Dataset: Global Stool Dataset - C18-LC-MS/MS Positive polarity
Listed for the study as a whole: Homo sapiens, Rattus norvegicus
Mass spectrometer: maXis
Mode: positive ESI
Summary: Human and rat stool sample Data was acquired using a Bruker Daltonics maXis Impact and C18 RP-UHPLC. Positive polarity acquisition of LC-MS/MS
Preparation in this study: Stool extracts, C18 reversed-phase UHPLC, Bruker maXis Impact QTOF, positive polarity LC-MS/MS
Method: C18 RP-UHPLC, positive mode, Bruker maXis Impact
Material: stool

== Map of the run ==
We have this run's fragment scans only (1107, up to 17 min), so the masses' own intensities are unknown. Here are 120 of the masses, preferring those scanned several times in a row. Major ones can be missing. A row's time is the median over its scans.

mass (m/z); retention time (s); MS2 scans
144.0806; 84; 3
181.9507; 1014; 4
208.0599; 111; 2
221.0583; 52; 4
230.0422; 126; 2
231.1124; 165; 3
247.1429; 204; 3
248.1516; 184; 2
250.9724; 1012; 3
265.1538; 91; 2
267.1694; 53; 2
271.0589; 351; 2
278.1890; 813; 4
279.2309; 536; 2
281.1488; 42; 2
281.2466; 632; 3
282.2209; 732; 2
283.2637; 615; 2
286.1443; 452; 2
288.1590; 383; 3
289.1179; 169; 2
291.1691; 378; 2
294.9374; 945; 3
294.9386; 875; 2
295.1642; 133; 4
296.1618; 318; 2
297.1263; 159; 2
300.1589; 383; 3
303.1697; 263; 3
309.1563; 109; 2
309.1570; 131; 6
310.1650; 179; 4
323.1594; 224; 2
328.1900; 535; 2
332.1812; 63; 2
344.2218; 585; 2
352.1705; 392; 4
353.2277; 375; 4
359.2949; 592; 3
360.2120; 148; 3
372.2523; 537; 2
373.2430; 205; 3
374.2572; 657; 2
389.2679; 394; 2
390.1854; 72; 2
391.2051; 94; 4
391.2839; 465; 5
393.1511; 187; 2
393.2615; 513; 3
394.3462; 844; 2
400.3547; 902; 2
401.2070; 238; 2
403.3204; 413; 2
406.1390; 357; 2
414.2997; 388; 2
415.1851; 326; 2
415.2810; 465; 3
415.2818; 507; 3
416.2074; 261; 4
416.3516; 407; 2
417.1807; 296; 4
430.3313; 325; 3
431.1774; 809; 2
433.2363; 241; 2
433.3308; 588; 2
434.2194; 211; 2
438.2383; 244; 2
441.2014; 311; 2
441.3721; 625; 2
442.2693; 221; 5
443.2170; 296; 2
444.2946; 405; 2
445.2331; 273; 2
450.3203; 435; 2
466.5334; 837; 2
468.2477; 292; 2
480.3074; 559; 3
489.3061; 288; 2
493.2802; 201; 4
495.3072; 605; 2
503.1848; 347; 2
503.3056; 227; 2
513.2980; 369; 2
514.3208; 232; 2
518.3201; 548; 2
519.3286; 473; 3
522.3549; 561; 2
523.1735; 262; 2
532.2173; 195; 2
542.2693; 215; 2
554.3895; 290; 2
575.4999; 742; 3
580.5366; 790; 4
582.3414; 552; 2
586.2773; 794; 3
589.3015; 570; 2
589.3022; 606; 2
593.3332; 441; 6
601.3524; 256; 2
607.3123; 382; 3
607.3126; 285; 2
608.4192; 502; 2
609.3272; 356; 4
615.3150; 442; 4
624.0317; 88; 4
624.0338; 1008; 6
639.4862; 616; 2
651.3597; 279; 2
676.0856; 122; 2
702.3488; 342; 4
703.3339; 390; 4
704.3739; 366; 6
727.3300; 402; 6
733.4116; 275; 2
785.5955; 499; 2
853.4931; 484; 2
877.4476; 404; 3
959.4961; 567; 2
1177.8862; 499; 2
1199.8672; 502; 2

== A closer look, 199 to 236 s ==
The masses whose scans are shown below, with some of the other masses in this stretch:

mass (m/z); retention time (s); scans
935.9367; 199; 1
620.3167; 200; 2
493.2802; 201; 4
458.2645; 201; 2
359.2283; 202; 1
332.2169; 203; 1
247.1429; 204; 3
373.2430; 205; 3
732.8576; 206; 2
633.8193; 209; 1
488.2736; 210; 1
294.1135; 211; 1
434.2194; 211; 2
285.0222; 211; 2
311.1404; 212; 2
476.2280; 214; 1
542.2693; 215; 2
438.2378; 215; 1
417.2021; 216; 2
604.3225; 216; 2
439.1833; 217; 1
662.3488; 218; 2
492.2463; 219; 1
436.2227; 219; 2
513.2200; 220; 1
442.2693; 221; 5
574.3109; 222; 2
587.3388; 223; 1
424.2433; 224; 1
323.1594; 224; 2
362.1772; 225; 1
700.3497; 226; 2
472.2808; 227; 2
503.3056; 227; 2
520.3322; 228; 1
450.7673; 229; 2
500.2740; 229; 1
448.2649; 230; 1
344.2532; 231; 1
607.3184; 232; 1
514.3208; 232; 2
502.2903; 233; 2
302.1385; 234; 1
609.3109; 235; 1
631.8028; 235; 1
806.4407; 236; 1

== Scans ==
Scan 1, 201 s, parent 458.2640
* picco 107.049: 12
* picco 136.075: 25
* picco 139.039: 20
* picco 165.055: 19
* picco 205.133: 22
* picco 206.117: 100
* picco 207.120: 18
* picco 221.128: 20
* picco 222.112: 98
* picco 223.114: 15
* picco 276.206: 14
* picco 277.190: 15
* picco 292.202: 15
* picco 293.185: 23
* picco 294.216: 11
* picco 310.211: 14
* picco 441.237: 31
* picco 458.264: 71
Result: The ion is C25H36N3O5+. (p = 0.96). Likely class: Phenols.
Peak formulas, by exact mass:
  458.264 = C25H36N3O5+ (precursor)
  441.237 = C25H33N2O5+
  310.211 = C16H28N3O3+
  294.216 = C16H28N3O2+
  293.185 = C16H25N2O3+
  292.202 = C16H26N3O2+
  277.190 = C16H25N2O2+
  276.206 = C16H26N3O+
  222.112 = C12H16NO3+
  221.128 = C12H17N2O2+
  206.117 = C12H16NO2+
  205.133 = C12H17N2O+
  165.055 = C9H9O3+
  139.039 = C7H7O3+
  136.075 = C8H10NO+
  107.049 = C7H7O+

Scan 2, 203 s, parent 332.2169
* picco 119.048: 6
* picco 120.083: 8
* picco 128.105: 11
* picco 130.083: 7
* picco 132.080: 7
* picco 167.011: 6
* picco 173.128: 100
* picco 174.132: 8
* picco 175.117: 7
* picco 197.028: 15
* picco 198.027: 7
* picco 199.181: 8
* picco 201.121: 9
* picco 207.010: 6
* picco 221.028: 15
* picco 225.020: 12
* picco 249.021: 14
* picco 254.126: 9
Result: Ion C15H30N3O5+, likely [M+H]+ of C15H29N3O5; structure open. (p = 0.93). Likely class: Carboxylic acids and derivatives. A better scan would help confirm this.
Peak formulas, by exact mass:
  199.181 = C11H23N2O+
  173.128 = C8H17N2O2+
  132.080 = C9H10N+

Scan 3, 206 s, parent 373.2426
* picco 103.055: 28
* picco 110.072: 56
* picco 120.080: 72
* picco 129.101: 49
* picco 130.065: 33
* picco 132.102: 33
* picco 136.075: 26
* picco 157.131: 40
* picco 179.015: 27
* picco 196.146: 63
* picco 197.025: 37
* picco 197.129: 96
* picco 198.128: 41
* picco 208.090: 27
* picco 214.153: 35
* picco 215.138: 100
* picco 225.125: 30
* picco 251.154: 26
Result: Ion C17H33N4O5+, likely [M+H]+ of C17H32N4O5; structure open. A better scan would help confirm this. (p = 0.81).
Peak formulas, by exact mass:
  225.125 = C14H15N3+•
  215.138 = C10H19N2O3+
  198.128 = C14H16N+
  197.129 = C10H17N2O2+
  136.075 = C8H10NO+
  132.102 = C6H14NO2+
  130.065 = C9H8N+
  129.101 = C6H13N2O+
  120.080 = C8H10N+
  110.072 = C5H8N3+

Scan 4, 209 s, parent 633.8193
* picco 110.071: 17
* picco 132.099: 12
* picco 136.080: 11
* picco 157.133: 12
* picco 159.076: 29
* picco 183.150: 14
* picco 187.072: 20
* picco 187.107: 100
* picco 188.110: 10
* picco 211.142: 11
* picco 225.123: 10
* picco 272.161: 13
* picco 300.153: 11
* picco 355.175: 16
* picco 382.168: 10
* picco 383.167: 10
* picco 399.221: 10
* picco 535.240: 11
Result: By mass alone: 159.076 C6H11N2O3+, 110.071 C5H8N3+. Possible markers: 110.071 (histidine immonium). No formula scored well. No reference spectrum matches.

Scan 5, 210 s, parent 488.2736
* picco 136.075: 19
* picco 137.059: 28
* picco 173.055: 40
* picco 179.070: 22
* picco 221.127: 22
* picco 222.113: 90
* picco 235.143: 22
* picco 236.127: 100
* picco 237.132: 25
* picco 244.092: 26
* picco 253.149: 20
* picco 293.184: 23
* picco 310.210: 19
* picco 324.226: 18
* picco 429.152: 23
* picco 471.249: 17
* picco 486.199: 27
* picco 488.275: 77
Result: Tentative composition C26H38N3O6+. (p = 0.59).
Peak formulas, by exact mass:
  488.275 = C26H38N3O6+ (precursor)
  471.249 = C26H35N2O6+
  324.226 = C17H30N3O3+
  310.210 = C16H28N3O3+
  293.184 = C16H25N2O3+
  244.092 = C9H14N3O5+
  236.127 = C13H18NO3+
  235.143 = C13H19N2O2+
  222.113 = C12H16NO3+
  221.127 = C12H17N2O2+
  179.070 = C10H11O3+
  173.055 = C6H9N2O4+
  137.059 = C8H9O2+
  136.075 = C8H10NO+

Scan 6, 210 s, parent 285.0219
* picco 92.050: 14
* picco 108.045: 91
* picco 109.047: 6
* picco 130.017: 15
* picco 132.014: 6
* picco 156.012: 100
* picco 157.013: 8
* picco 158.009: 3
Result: Likely Sulfachloropyridazine, Nc1ccc(S(=O)(=O)Nc2ccc(Cl)nn2)cc1 (C10H9ClN4O2S, [M+H]+). (p = 0.90). Likely class: Benzene and substituted derivatives.
Ranked candidates for C10H9ClN4O2S [M+H]+:
  Sulfachloropyridazine, Nc1ccc(S(=O)(=O)Nc2ccc(Cl)nn2)cc1, p=0.90
  Sulfaclozine, Nc1ccc(S(=O)(=O)Nc2cncc(Cl)n2)cc1, p=0.04
  something else, p=0.06
Peak formulas, by exact mass:
  156.012 = C6H6NO2S+
  130.017 = C4H5ClN3+
  108.045 = C6H6NO+
  92.050 = C6H6N+

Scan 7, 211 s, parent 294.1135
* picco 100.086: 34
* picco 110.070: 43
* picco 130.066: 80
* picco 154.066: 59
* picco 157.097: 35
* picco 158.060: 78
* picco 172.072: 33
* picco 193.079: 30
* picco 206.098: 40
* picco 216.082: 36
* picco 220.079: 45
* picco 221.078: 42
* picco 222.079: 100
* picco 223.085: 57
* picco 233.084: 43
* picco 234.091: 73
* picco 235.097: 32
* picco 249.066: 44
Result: Losses from the precursor: C2H4O2 to 234.091. By mass alone: 157.097 C7H13N2O2+. No formula scored well. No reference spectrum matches.

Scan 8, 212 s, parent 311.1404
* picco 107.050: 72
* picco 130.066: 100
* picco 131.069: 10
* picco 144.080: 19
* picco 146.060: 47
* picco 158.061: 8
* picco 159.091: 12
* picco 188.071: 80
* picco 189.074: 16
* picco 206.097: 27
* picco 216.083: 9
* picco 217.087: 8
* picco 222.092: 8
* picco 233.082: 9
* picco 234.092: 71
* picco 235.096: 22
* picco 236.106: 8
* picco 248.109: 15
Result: [M+H]+ of C18H18N2O3; a weak lead is O=C(O)C(Cc1c[nH]c2ccccc12)NCc1ccc(O)cc1 or something close to it. (p = 0.51).
Ranked candidates for C18H18N2O3 [M+H]+:
  O=C(O)C(Cc1c[nH]c2ccccc12)NCc1ccc(O)cc1, p=0.28
  O=C(O)C(Cc1c[nH]c2ccccc12)NCc1ccccc1O, p=0.04
  something else, p=0.68
Peak formulas, by exact mass:
  236.106 = C16H14NO+
  188.071 = C11H10NO2+
  159.091 = C10H11N2+
  146.060 = C9H8NO+
  144.080 = C10H10N+
  130.066 = C9H8N+
  107.050 = C7H7O+

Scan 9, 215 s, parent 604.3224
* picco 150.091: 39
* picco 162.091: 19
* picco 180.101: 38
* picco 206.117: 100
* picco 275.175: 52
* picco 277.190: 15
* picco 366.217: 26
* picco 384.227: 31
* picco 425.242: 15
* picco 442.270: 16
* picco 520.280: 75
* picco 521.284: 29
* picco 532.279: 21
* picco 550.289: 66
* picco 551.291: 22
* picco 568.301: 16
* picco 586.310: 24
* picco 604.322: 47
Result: Losses from the precursor: H2O to 586.310, 2 H2O to 568.301, 3 H2O to 550.289, C6H10O5 to 442.270. By mass alone: 150.091 C9H12NO+. Formula candidates: C31H46N3O9+ 0.38. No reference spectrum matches.

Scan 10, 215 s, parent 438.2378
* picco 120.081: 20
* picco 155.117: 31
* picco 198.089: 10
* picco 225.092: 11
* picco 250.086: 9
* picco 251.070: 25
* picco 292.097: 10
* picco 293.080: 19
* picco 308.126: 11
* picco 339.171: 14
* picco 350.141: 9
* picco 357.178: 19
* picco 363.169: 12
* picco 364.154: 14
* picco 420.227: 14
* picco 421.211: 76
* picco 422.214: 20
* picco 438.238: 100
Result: Likely Lunarine, O=C1CCC23C=CC(=O)NCCCCNCCCNC(=O)C=Cc4ccc(c2c4)OC3C1 (C25H31N3O4, [M+H]+). (p = 0.80). Likely class: Coumarans.
Ranked candidates for C25H31N3O4 [M+H]+:
  Lunarine, O=C1CCC23C=CC(=O)NCCCCNCCCNC(=O)C=Cc4ccc(c2c4)OC3C1, p=0.80
  O=C1CCC23C=CC(=O)NCCCNCCCCNC(=O)C=Cc4ccc(c2c4)OC3C1, p=0.11
  something else, p=0.09
Peak formulas, by exact mass:
  438.238 = C25H32N3O4+ (precursor)
  421.211 = C25H29N2O4+
  420.227 = C25H30N3O3+
  364.154 = C22H22NO4+
  363.169 = C22H23N2O3+
  339.171 = C23H21N3+•
  308.126 = C19H18NO3+
  293.080 = C18H13O4+
  292.097 = C18H14NO3+
  251.070 = C16H11O3+
  250.086 = C16H12NO2+
  198.089 = C10H14O4+•
  155.117 = C8H15N2O+
  120.081 = C8H10N+

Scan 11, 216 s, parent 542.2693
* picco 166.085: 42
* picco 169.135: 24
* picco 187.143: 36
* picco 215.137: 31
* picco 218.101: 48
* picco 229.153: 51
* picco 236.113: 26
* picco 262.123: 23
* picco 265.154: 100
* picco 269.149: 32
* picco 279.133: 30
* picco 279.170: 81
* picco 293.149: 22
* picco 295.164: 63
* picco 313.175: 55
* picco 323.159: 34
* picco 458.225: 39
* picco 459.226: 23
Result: Ion C25H40N3O10+, likely [M+H]+ of C25H39N3O10; structure open. (p = 0.93). Likely class: Carboxylic acids and derivatives.
Ranked candidates for C25H39N3O10 [M+H]+:
  CC(C)CC(NC(=O)C(NCC(=O)C(O)C(O)C(O)CO)C(C)O)C(=O)NC(Cc1ccccc1)C(=O)O (in silico), p=0.18
  CCC(C)C(NC(=O)C(NCC(=O)C(O)C(O)C(O)CO)C(C)O)C(=O)NC(Cc1ccccc1)C(=O)O (in silico), p=0.03
  something else, p=0.79
Peak formulas, by exact mass:
  458.225 = C21H34N2O9+•
  323.159 = C16H23N2O5+
  313.175 = C15H25N2O5+
  295.164 = C15H23N2O4+
  293.149 = C15H21N2O4+
  279.170 = C15H23N2O3+
  279.133 = C14H19N2O4+
  269.149 = C13H21N2O4+
  265.154 = C14H21N2O3+
  236.113 = C9H18NO6+
  229.153 = C11H21N2O3+
  218.101 = C9H16NO5+
  187.143 = C9H19N2O2+
  166.085 = C9H12NO2+

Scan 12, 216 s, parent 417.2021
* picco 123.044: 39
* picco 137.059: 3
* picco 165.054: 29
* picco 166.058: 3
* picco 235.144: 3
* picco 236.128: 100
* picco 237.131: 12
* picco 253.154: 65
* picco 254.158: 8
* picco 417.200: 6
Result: Ion C22H29N2O6+, likely [M+H]+ of C22H28N2O6; structure open. (p = 0.97).
Ranked candidates for C22H28N2O6 [M+H]+:
  O=C(CCc1ccc(O)c(O)c1)NCCCCNC(=O)CCc1ccc(O)c(O)c1 (in silico), p=0.21
  O=C(CCc1ccc(O)cc1O)NCCCCNC(=O)CCc1ccc(O)cc1O, p=0.04
  something else, p=0.75
Peak formulas, by exact mass:
  417.200 = C22H29N2O6+ (precursor)
  253.154 = C13H21N2O3+
  236.128 = C13H18NO3+
  165.054 = C9H9O3+
  123.044 = C7H7O2+

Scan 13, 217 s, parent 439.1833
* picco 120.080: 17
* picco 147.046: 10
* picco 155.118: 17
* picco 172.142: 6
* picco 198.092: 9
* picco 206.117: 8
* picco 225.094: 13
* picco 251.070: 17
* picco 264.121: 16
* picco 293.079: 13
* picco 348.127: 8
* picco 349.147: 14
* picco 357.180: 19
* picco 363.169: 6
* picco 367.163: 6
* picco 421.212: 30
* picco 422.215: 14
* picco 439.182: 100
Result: Elutes with scan 12, and the two masses fit one molecule, C22H28N2O6, as [M+H]+ there and [M+Na]+ here. So this ion is probably C22H28N2NaO6+.
Peak formulas, by exact mass:
  439.182 = C22H28N2NaO6+ (precursor)
  363.169 = C22H23N2O3+
  357.180 = C20H25N2O4+
  349.147 = C16H24NNaO6+•
  251.070 = C16H11O3+
  206.117 = C12H16NO2+
  155.118 = C8H15N2O+
  120.080 = C8H10N+

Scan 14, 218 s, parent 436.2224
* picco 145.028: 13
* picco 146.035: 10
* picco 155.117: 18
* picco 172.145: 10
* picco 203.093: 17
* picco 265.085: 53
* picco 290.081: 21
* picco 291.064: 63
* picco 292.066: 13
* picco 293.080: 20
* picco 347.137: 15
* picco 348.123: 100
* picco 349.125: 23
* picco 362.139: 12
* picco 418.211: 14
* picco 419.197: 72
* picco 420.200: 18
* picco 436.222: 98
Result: Ion C25H30N3O4+, likely [M+H]+ of C25H29N3O4; structure open. (p = 0.97).
Ranked candidates for C25H29N3O4 [M+H]+:
  Cadabicine, O=C1C=Cc2ccc(O)c(c2)Oc2ccc(cc2)C=CC(=O)NCCCNCCCCN1, p=0.28
  O=C1C=Cc2ccc(cc2)Oc2cc(ccc2O)C=CC(=O)NCCCNCCCCN1 (in silico), p=0.08
  something else, p=0.64
Peak formulas, by exact mass:
  436.222 = C25H30N3O4+ (precursor)
  419.197 = C25H27N2O4+
  418.211 = C25H28N3O3+
  362.139 = C22H20NO4+
  348.123 = C21H18NO4+
  347.137 = C21H19N2O3+
  293.080 = C18H13O4+
  291.064 = C18H11O4+
  290.081 = C18H12NO3+
  265.085 = C17H13O3+
  203.093 = C12H13NO2+•
  155.117 = C8H15N2O+
  146.035 = C7H4N3O+
  145.028 = C9H5O2+

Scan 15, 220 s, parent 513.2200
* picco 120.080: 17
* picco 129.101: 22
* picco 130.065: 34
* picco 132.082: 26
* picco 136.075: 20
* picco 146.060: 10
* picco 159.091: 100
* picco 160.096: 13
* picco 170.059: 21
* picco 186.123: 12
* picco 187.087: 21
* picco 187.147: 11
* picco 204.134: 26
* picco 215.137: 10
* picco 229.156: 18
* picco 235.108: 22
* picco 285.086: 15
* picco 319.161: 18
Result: By mass alone: 159.091 C10H11N2+, 130.065 C9H8N+. Possible markers: 159.091 (tryptophan immonium), 130.065 (indole methylene). No formula scored well. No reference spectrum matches.

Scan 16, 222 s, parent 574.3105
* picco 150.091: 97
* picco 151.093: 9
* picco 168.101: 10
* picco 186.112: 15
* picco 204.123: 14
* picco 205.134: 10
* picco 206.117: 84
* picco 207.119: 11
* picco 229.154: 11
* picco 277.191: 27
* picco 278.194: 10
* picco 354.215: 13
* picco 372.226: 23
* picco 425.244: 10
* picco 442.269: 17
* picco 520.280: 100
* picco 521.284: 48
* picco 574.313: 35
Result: Losses from the precursor: C5H8O4 to 442.269. By mass alone: 150.091 C9H12NO+. No formula scored well. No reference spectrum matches.

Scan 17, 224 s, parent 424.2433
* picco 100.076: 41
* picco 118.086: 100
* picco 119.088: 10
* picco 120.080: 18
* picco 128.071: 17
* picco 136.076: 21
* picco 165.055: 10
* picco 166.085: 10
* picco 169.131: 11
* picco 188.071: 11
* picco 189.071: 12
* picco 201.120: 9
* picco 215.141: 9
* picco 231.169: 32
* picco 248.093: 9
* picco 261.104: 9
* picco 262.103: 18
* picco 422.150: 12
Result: By mass alone: 136.076 C8H10NO+, 128.071 C6H10NO2+, 118.086 C5H12NO2+, 100.076 C5H10NO+. Possible markers: 136.076 (tyrosine immonium). No formula scored well. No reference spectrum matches.

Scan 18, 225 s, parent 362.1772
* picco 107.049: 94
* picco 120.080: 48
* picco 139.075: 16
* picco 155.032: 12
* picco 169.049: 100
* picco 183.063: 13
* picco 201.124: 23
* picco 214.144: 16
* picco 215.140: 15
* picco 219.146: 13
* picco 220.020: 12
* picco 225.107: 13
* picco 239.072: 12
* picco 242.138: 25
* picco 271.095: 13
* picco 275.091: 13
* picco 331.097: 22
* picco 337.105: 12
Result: By mass alone: 120.080 C8H10N+, 107.049 C7H7O+. Possible markers: 120.080 (phenylalanine immonium). No formula scored well. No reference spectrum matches.

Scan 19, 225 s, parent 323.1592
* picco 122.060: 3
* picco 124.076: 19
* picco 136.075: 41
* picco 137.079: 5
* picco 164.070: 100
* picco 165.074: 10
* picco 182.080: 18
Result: Tentative composition C16H23N2O5+. (p = 0.51).
Peak formulas, by exact mass:
  182.080 = C9H12NO3+
  164.070 = C9H10NO2+
  136.075 = C8H10NO+
  124.076 = C7H10NO+

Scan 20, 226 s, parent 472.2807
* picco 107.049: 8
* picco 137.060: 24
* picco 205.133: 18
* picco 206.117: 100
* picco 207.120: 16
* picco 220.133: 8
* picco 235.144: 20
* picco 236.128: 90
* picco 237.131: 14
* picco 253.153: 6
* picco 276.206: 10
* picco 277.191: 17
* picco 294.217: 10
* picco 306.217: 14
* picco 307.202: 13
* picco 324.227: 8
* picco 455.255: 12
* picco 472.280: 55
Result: Tentative composition C26H38N3O5+. (p = 0.64).
Ranked candidates for C26H37N3O5 [M+H]+:
  COc1cc(CCC(=O)NCCCN(CCCCN)C(=O)CCc2ccc(O)cc2)ccc1O (in silico), p=0.07
  COc1cc(CCC(=O)NCCCCNCCCNC(=O)CCc2ccc(O)cc2)ccc1O (in silico), p=0.03
  something else, p=0.90
Peak formulas, by exact mass:
  472.280 = C26H38N3O5+ (precursor)
  324.227 = C17H30N3O3+
  307.202 = C20H25N3+•
  306.217 = C17H28N3O2+
  294.217 = C16H28N3O2+
  277.191 = C16H25N2O2+
  276.206 = C16H26N3O+
  253.153 = C13H21N2O3+
  236.128 = C13H18NO3+
  235.144 = C13H19N2O2+
  220.133 = C13H18NO2+
  206.117 = C12H16NO2+
  205.133 = C12H17N2O+
  137.060 = C8H9O2+
  107.049 = C7H7O+

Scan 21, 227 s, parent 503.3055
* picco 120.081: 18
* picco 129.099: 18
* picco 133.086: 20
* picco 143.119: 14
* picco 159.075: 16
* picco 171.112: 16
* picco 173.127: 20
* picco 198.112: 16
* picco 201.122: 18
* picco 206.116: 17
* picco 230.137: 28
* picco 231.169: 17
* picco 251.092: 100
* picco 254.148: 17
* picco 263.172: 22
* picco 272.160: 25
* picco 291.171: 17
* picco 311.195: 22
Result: By mass alone: 171.112 C8H15N2O2+, 133.086 C6H13O3+, 120.081 C8H10N+. Possible markers: 133.086 (polyethylene glycol unit), 120.081 (phenylalanine immonium). No formula scored well. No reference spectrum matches.

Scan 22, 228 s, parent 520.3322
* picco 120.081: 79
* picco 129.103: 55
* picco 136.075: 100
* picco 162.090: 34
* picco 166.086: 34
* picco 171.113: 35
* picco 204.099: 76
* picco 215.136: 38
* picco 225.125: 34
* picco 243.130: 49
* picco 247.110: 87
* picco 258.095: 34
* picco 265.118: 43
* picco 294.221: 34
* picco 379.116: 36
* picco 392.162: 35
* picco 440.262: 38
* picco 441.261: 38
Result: Tentative composition C22H50NO12+. A better scan would help confirm this.

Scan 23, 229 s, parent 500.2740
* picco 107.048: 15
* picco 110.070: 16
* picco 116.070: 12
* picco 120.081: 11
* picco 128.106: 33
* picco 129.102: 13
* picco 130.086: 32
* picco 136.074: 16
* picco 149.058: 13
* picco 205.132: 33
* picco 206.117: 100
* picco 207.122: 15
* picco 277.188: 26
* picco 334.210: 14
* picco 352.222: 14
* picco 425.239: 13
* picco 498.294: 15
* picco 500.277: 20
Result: Ion C27H38N3O6+, likely [M+H]+ of C27H37N3O6; structure open. (p = 0.79).
Ranked candidates for C27H37N3O6 [M+H]+:
  O=C(CO)NCCCCN(CCCNC(=O)CCc1ccc(O)cc1)C(=O)CCc1ccc(O)cc1 (in silico), p=0.15
  something else, p=0.85
Peak formulas, by exact mass:
  500.277 = C27H38N3O6+ (precursor)
  352.222 = C18H30N3O4+
  206.117 = C12H16NO2+
  149.058 = C7H7N3O+•
  136.074 = C8H10NO+
  130.086 = C6H12NO2+
  129.102 = C6H13N2O+
  128.106 = C7H14NO+
  120.081 = C8H10N+
  116.070 = C5H10NO2+
  107.048 = C7H7O+

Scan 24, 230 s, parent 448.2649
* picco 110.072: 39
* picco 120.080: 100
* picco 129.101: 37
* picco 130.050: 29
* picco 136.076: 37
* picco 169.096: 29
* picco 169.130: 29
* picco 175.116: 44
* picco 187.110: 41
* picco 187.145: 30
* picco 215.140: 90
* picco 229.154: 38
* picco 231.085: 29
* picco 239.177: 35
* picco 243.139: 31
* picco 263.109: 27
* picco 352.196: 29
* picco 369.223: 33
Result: By mass alone: 136.076 C8H10NO+, 130.050 C5H8NO3+, 120.080 C8H10N+. Possible markers: 136.076 (tyrosine immonium), 120.080 (phenylalanine immonium). No formula scored well. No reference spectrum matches.

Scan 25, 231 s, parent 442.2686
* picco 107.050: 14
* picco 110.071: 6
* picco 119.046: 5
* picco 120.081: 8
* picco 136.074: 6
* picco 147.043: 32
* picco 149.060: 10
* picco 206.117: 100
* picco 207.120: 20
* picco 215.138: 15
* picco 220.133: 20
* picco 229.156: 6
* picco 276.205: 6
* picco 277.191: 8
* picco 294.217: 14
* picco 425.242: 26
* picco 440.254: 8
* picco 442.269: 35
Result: Ion C25H36N3O4+, likely [M+H]+ of C25H35N3O4; structure open. (p = 0.81). Likely class: Phenols.
Ranked candidates for C25H35N3O4 [M+H]+:
  NCCCCN(CCCNC(=O)CCc1ccc(O)cc1)C(=O)CCc1ccc(O)cc1 (in silico), p=0.11
  O=C(CCc1ccc(O)cc1)NCCCCNCCCNC(=O)CCc1ccc(O)cc1 (in silico), p=0.05
  something else, p=0.84
Peak formulas, by exact mass:
  442.269 = C25H36N3O4+ (precursor)
  425.242 = C25H33N2O4+
  294.217 = C16H28N3O2+
  277.191 = C16H25N2O2+
  220.133 = C13H18NO2+
  215.138 = C10H19N2O3+
  206.117 = C12H16NO2+
  149.060 = C9H9O2+
  147.043 = C9H7O2+
  120.081 = C8H10N+
  110.071 = C5H8N3+
  107.050 = C7H7O+

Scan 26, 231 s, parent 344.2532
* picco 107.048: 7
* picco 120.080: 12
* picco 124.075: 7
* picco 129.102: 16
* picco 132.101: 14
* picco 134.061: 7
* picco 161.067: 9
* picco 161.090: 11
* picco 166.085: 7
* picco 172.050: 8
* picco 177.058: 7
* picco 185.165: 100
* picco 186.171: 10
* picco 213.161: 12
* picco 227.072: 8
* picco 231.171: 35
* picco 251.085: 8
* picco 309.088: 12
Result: Tentative composition C17H34N3O4+. A better scan would help confirm this. (p = 0.78).
Peak formulas, by exact mass:
  231.171 = C14H21N3+•
  185.165 = C10H21N2O+
  166.085 = C9H12NO2+
  132.101 = C6H14NO2+
  129.102 = C6H13N2O+
  124.075 = C7H10NO+
  120.080 = C8H10N+
  107.048 = C7H7O+

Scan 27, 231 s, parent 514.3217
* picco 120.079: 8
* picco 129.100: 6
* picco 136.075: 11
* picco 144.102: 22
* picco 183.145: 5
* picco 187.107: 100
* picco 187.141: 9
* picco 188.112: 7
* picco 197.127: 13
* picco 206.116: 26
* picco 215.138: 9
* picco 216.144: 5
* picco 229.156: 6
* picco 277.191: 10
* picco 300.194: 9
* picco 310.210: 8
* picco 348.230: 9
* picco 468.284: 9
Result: Ion C24H44N5O7+, likely [M+H]+ of C24H43N5O7; structure open. A better scan would help confirm this. (p = 0.70).
Peak formulas, by exact mass:
  277.191 = C16H25N2O2+
  216.144 = C8H18N5O2+
  215.138 = C10H19N2O3+
  206.116 = C12H16NO2+
  197.127 = C10H17N2O2+
  187.107 = C8H15N2O3+
  144.102 = C7H14NO2+
  136.075 = C8H10NO+

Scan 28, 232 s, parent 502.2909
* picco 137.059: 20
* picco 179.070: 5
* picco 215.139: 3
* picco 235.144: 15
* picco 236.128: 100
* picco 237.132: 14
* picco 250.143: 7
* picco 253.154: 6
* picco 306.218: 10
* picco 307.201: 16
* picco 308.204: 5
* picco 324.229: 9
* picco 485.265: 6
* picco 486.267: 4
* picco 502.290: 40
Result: Tentative composition C27H40N3O6+. (p = 0.60).
Ranked candidates for C27H39N3O6 [M+H]+:
  COc1cc(CCC(=O)NCCCN(CCCCN)C(=O)CCc2ccc(O)c(OC)c2)ccc1O (in silico), p=0.09
  COc1cc(CCC(=O)NCCCCNCCCNC(=O)CCc2ccc(O)c(OC)c2)ccc1O (in silico), p=0.04
  something else, p=0.87
Peak formulas, by exact mass:
  502.290 = C27H40N3O6+ (precursor)
  485.265 = C27H37N2O6+
  307.201 = C17H27N2O3+
  306.218 = C17H28N3O2+
  253.154 = C13H21N2O3+
  250.143 = C14H20NO3+
  236.128 = C13H18NO3+
  235.144 = C13H19N2O2+
  179.070 = C10H11O3+
  137.059 = C8H9O2+

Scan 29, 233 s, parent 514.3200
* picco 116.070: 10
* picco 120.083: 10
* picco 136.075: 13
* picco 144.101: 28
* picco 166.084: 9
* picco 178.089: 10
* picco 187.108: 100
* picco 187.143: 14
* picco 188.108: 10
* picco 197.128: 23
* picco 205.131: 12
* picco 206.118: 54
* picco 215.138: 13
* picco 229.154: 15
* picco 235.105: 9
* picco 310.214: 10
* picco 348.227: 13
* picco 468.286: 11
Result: Tentative composition C24H44N5O7+. A better scan would help confirm this. (p = 0.65).
Peak formulas, by exact mass:
  348.227 = C19H30N3O3+
  229.154 = C11H21N2O3+
  215.138 = C10H19N2O3+
  206.118 = C12H16NO2+
  205.131 = C10H15N5+•
  197.128 = C10H17N2O2+
  144.101 = C7H14NO2+
  136.075 = C8H10NO+
  116.070 = C5H10NO2+

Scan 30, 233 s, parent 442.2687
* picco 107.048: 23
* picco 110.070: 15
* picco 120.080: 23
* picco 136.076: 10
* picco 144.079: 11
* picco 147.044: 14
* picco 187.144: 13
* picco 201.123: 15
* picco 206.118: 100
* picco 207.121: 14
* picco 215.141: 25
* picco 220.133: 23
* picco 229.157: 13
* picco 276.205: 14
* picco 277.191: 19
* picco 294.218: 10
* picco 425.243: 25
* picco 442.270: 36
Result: Tentative composition C25H36N3O4+. (p = 0.53).
Peak formulas, by exact mass:
  442.270 = C25H36N3O4+ (precursor)
  425.243 = C25H33N2O4+
  277.191 = C16H25N2O2+
  276.205 = C16H26N3O+
  229.157 = C14H19N3+•
  220.133 = C13H18NO2+
  206.118 = C12H16NO2+
  201.123 = C9H17N2O3+
  187.144 = C9H19N2O2+
  147.044 = C9H7O2+
  136.076 = C8H10NO+
  120.080 = C8H10N+
  110.070 = C5H8N3+
  107.048 = C7H7O+

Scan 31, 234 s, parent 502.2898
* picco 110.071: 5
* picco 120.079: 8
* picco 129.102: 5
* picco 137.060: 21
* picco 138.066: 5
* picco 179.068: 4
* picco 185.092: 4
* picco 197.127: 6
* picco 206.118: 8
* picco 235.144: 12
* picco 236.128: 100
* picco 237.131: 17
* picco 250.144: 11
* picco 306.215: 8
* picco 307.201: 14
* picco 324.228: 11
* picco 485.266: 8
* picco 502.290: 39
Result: Tentative composition C27H40N3O6+. (p = 0.60).
Ranked candidates for C27H39N3O6 [M+H]+:
  COc1cc(CCC(=O)NCCCN(CCCCN)C(=O)CCc2ccc(O)c(OC)c2)ccc1O (in silico), p=0.09
  COc1cc(CCC(=O)NCCCCNCCCNC(=O)CCc2ccc(O)c(OC)c2)ccc1O (in silico), p=0.04
  something else, p=0.87
Peak formulas, by exact mass:
  502.290 = C27H40N3O6+ (precursor)
  324.228 = C17H30N3O3+
  307.201 = C17H27N2O3+
  306.215 = C17H28N3O2+
  236.128 = C13H18NO3+
  235.144 = C13H19N2O2+
  197.127 = C10H17N2O2+
  185.092 = C8H13N2O3+
  137.060 = C8H9O2+
  129.102 = C6H13N2O+
  110.071 = C5H8N3+

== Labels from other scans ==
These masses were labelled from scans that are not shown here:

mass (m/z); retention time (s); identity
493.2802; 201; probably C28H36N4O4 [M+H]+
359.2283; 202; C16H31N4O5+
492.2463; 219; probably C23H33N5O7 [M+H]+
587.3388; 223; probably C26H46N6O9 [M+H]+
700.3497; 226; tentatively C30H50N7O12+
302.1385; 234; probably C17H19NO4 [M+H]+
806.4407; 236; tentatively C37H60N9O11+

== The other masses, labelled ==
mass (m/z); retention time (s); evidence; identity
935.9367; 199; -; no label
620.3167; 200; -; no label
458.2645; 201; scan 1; C25H36N3O5+
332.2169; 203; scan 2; probably C15H29N3O5 [M+H]+
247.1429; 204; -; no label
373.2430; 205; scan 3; probably C17H32N4O5 [M+H]+
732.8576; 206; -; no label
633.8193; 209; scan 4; no label
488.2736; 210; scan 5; tentatively C26H38N3O6+
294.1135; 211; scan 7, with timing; probably [M+H-NH3]+ of the molecule that gives 311.1404 (tentatively O=C(O)C(Cc1c[nH]c2ccccc12)NCc1ccc(O)cc1 or an isomer)
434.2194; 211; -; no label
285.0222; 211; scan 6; likely Sulfachloropyridazine, C10H9ClN4O2S [M+H]+, often an added standard
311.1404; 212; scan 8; tentatively O=C(O)C(Cc1c[nH]c2ccccc12)NCc1ccc(O)cc1 or an isomer, C18H18N2O3 [M+H]+
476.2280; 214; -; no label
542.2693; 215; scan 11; probably C25H39N3O10 [M+H]+
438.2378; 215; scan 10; likely Lunarine, C25H31N3O4 [M+H]+
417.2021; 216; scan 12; probably C22H28N2O6 [M+H]+
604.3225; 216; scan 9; no label
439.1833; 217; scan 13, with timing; probably [M+Na]+ of the molecule that gives 417.2021 (C22H28N2O6)
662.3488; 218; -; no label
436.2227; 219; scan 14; probably C25H29N3O4 [M+H]+
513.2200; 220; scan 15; no label
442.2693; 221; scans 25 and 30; probably C25H35N3O4 [M+H]+
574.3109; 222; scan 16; no label
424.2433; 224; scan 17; no label
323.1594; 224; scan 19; tentatively C16H23N2O5+
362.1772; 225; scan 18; no label
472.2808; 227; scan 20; tentatively C26H38N3O5+
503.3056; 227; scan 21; no label
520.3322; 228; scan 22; tentatively C22H50NO12+
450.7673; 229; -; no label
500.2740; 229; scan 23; probably C27H37N3O6 [M+H]+
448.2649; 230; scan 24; no label
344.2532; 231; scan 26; tentatively C17H34N3O4+
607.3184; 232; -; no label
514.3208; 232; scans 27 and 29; probably C24H43N5O7 [M+H]+
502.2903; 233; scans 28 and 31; tentatively C27H40N3O6+
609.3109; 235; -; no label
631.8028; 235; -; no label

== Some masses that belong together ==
- At 212 s, 2 masses probably come from one molecule, tentatively O=C(O)C(Cc1c[nH]c2ccccc12)NCc1ccc(O)cc1 or an isomer (C18H18N2O3): 311.1404 [M+H]+ and 294.1135 [M+H-NH3]+.
- At 216 s, 2 masses probably come from one molecule, C22H28N2O6: 417.2021 [M+H]+ and 439.1833 [M+Na]+.